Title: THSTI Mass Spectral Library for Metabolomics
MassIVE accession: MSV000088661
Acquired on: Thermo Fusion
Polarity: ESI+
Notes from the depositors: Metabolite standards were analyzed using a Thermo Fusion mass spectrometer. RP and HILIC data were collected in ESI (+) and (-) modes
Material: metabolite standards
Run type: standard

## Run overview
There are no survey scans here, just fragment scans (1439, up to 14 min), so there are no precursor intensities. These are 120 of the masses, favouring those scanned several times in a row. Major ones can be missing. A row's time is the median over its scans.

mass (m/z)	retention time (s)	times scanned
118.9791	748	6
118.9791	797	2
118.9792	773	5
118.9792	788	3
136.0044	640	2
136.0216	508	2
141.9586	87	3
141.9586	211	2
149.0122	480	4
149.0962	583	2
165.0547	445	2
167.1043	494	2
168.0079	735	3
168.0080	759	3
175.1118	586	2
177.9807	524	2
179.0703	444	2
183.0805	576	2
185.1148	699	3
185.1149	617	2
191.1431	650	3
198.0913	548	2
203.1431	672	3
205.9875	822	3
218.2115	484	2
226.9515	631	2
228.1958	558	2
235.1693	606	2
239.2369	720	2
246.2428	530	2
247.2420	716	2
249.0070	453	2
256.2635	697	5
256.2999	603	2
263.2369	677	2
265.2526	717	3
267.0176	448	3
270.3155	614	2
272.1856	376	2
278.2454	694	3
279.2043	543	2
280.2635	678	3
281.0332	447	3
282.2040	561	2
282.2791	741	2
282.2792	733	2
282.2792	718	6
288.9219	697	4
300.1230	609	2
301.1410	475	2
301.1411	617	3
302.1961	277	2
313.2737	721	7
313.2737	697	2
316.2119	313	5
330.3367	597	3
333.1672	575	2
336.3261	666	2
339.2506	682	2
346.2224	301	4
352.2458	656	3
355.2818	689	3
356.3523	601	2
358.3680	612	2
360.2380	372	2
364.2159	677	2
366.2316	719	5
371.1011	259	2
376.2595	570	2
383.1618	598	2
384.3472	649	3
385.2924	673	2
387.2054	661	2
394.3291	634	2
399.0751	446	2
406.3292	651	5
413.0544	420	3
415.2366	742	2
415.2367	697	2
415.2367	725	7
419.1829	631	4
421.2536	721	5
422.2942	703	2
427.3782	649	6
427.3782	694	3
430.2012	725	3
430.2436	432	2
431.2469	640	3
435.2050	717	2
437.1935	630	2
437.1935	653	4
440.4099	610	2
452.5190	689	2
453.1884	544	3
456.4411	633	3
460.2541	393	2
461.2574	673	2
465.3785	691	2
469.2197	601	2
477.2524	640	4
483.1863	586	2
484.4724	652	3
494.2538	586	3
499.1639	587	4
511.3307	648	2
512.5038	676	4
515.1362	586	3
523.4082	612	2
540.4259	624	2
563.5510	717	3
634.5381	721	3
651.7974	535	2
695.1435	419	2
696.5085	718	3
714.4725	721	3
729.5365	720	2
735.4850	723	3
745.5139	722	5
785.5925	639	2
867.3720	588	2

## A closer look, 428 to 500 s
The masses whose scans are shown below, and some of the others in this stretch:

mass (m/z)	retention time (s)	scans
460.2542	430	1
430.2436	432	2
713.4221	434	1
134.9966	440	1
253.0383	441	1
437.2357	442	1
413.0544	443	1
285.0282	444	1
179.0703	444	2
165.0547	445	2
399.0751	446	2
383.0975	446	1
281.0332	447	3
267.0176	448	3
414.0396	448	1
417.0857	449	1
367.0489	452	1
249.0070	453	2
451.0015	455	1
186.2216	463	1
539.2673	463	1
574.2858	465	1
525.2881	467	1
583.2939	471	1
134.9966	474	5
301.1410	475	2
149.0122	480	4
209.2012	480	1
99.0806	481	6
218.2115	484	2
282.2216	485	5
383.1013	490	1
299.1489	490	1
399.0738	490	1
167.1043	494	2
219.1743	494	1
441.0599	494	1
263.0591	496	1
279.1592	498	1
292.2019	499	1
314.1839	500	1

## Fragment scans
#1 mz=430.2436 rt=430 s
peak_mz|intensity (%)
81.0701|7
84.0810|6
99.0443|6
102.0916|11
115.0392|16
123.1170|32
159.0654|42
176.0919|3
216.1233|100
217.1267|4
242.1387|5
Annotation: The ion is C21H36NO8+. Class: Carboxylic acids and derivatives.
Peak assignments: 81.0701: C6H9+; 84.0810: C5H10N+; 99.0443: C5H7O2+; 102.0916: C5H12NO+; 115.0392: C5H7O3+; 123.1170: C9H15+; 159.0654: C7H11O4+; 216.1233: C10H18NO4+; 242.1387: C12H20NO4+

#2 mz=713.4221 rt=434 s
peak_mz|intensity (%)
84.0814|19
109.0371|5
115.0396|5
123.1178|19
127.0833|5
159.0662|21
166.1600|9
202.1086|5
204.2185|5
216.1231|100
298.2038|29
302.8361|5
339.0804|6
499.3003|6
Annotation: Ion formula probably C36H61N2O12+.
Peak assignments: 84.0814: C5H10N+; 115.0396: C5H7O3+; 123.1178: C9H15+; 159.0662: C7H11O4+; 166.1600: C11H20N+; 202.1086: C9H16NO4+; 216.1231: C10H18NO4+; 298.2038: C19H26N2O+•

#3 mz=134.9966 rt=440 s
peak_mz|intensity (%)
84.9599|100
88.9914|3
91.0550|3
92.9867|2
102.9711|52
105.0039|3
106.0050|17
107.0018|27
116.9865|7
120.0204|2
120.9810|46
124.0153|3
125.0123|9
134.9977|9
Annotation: Reads as calcium adduct ion (CaC2H7O4+).

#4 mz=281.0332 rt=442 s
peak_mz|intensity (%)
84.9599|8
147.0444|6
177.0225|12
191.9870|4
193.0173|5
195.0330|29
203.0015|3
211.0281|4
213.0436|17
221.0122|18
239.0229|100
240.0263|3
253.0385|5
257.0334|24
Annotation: Reads as calcium adduct ion (CaC11H13O6+).

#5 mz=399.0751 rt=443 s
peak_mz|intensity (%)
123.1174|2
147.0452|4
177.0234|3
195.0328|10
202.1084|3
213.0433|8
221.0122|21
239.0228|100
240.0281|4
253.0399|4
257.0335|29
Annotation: Ranked ion formulas (unconfirmed): C17H17ClFN2O6+ 0.16. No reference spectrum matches.

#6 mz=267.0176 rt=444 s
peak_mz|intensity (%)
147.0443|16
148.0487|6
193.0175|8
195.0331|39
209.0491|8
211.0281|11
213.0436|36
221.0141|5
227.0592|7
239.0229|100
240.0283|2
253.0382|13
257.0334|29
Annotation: Likely metal adduct ion.

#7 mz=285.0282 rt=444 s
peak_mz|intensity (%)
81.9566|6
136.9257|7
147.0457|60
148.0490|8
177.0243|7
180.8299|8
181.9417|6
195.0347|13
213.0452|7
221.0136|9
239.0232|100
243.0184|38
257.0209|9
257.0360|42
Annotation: Neutral losses: C2H2O to 243.0184, CH2O2 to 239.0232. No formula scored well. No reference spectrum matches.

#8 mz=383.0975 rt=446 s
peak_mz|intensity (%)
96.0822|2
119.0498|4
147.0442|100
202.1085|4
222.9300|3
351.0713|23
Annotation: Ion formula probably C17H19O10+.
Peak assignments: 119.0498: C8H7O+; 147.0442: C9H7O2+; 351.0713: C16H15O9+

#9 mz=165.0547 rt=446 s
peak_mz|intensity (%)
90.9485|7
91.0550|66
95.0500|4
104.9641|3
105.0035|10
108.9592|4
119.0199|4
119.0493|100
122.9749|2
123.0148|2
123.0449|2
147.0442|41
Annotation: The ion is C9H9O3+. Class: Cinnamic acids and derivatives.
Peak assignments: 91.0550: C7H7+; 95.0500: C6H7O+; 119.0493: C8H7O+; 147.0442: C9H7O2+

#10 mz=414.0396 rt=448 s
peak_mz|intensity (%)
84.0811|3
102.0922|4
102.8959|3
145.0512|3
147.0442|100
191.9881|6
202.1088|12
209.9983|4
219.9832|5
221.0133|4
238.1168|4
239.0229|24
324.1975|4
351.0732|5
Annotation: No formula scored well. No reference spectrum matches.

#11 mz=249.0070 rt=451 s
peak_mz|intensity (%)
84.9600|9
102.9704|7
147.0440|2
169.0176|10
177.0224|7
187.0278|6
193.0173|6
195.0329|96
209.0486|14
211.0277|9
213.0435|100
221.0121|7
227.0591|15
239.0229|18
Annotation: Likely metal adduct ion.

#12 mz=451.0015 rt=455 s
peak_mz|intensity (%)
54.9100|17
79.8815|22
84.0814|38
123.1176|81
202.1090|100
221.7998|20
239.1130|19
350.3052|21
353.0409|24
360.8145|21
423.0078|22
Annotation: Neutral losses: CO to 423.0078. By mass alone: 84.0814 C5H10N+. Possible markers: 84.0814 (lysine or pipecolate immonium). No formula scored well. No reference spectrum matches.

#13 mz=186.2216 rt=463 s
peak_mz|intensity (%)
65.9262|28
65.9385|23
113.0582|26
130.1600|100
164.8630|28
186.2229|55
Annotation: The ion is C12H28N+.

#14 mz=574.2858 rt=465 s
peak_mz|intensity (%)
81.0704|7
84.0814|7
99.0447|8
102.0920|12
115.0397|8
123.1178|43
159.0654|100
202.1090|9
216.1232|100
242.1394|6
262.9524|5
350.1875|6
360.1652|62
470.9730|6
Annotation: Ion formula probably C27H44NO12+.
Peak assignments: 81.0704: C6H9+; 84.0814: C5H10N+; 99.0447: C5H7O2+; 102.0920: C5H12NO+; 115.0397: C5H7O3+; 123.1178: C9H15+; 159.0654: C7H11O4+; 216.1232: C10H18NO4+; 242.1394: C12H20NO4+; 360.1652: C16H26NO8+

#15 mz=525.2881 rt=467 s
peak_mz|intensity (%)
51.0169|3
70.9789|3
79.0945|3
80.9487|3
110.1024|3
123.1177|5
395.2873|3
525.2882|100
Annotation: The ion is C22H46NaO12+. Another ion of the same compound would help confirm this.

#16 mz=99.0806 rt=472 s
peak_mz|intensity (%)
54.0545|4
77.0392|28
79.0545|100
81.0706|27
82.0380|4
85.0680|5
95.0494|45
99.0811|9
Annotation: Likely formula C6H10O ([M+H]+, ion C6H11O+).

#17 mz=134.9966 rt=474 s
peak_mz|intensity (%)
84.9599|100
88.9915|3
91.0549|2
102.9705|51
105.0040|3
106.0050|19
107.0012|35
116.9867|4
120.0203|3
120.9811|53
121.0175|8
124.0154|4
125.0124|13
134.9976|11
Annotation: Reads as calcium adduct ion (CaC2H7O4+).

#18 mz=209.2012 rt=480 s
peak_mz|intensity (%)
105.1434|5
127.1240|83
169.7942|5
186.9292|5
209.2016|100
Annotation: Likely formula C13H24N2 ([M+H]+, ion C13H25N2+).
Peak assignments: 127.1240: C7H15N2+; 209.2016: C13H25N2+ (precursor)

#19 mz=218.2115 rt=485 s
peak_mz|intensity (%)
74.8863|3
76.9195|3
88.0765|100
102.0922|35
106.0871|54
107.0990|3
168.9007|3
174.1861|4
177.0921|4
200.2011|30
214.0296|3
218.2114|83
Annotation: The ion is C12H28NO2+.
Peak assignments: 174.1861: C10H24NO+; 200.2011: C12H26NO+; 218.2114: C12H28NO2+ (precursor)

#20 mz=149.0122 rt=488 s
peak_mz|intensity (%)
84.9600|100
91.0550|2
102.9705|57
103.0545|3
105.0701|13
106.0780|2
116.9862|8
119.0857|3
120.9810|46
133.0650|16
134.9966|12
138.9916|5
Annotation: Likely inorganic or metal-containing ion.

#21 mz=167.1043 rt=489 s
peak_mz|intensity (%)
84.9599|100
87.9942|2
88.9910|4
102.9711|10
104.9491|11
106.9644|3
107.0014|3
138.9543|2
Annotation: Likely inorganic or metal-containing ion. This scan alone may not settle the call.

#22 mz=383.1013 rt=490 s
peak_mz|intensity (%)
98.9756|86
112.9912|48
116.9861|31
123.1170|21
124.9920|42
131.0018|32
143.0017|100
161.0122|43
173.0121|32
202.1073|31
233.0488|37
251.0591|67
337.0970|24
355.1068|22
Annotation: Reads as calcium adduct ion (CaC16H23O8+).

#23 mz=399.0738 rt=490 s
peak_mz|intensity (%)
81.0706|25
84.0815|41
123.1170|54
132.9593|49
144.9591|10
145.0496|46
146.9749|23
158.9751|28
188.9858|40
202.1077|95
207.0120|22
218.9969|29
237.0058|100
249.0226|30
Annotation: By mass alone: 145.0496 C6H9O4+, 123.1170 C9H15+. No formula scored well. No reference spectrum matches.

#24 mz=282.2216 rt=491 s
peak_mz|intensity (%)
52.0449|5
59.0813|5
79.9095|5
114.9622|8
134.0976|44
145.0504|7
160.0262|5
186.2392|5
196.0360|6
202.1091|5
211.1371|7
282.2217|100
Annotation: The ion is C20H28N+. This scan alone may not settle the call.

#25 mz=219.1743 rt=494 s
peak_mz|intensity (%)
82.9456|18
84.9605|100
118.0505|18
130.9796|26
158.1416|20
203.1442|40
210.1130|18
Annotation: Ion formula probably C15H23O+. Much of the strong signal is not assigned to this ion.

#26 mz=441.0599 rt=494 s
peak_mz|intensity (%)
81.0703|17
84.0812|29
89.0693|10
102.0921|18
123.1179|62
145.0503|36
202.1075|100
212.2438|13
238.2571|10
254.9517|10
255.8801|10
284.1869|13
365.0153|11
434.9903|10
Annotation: By mass alone: 145.0503 C6H9O4+, 84.0812 C5H10N+, 81.0703 C6H9+. Possible markers: 84.0812 (lysine or pipecolate immonium). No formula scored well. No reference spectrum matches.

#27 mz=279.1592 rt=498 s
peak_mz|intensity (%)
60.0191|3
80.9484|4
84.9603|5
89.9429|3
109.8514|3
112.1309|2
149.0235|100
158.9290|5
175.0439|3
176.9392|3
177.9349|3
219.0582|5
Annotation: Likely formula C16H22O4 ([M+H]+, ion C16H23O4+). Class: Benzene and substituted derivatives.
Peak assignments: 149.0235: C8H5O3+

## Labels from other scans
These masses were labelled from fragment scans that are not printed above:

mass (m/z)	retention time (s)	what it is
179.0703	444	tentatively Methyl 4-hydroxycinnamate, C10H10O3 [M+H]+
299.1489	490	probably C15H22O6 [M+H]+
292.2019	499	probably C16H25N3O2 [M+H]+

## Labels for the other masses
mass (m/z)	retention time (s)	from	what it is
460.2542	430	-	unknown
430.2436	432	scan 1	C21H36NO8+
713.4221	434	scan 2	tentatively C36H61N2O12+
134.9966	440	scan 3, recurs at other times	probably a calcium adduct ion (perhaps background, or a peak's tail)
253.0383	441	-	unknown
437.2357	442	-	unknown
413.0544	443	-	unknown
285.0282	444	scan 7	unknown
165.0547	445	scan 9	C9H9O3+
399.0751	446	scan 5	unknown
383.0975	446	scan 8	tentatively C17H19O10+
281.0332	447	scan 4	probably a calcium adduct ion
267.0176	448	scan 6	probably a metal adduct ion
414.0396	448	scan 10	unknown
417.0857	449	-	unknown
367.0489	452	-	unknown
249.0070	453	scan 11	probably a metal adduct ion
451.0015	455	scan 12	unknown
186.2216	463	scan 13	probably C12H28N+
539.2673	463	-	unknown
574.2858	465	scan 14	tentatively C27H44NO12+
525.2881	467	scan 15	probably C22H46NaO12+
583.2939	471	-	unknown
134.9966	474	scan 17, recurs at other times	probably a calcium adduct ion (perhaps background, or a peak's tail)
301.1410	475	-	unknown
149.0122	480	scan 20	probably an inorganic or metal-containing ion
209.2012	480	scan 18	probably C13H24N2 [M+H]+
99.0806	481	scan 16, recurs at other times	probably C6H10O [M+H]+ (perhaps background, or a peak's tail)
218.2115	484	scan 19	C12H28NO2+
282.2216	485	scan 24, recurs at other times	probably C20H28N+ (perhaps background, or a peak's tail)
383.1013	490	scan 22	probably a calcium adduct ion
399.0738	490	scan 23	unknown
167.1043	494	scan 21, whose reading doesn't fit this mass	unknown
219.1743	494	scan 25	tentatively C15H23O+ (the spectrum may be mixed)
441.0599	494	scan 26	unknown
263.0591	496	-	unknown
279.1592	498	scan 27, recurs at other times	probably C16H22O4 [M+H]+ (perhaps background, or a peak's tail)
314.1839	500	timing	probably [M+Na]+ of the molecule that gives 292.2019 (C16H25N3O2)

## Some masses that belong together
- At 499 s, 2 masses probably come from one molecule, C16H25N3O2: 292.2019 [M+H]+ and 314.1839 [M+Na]+.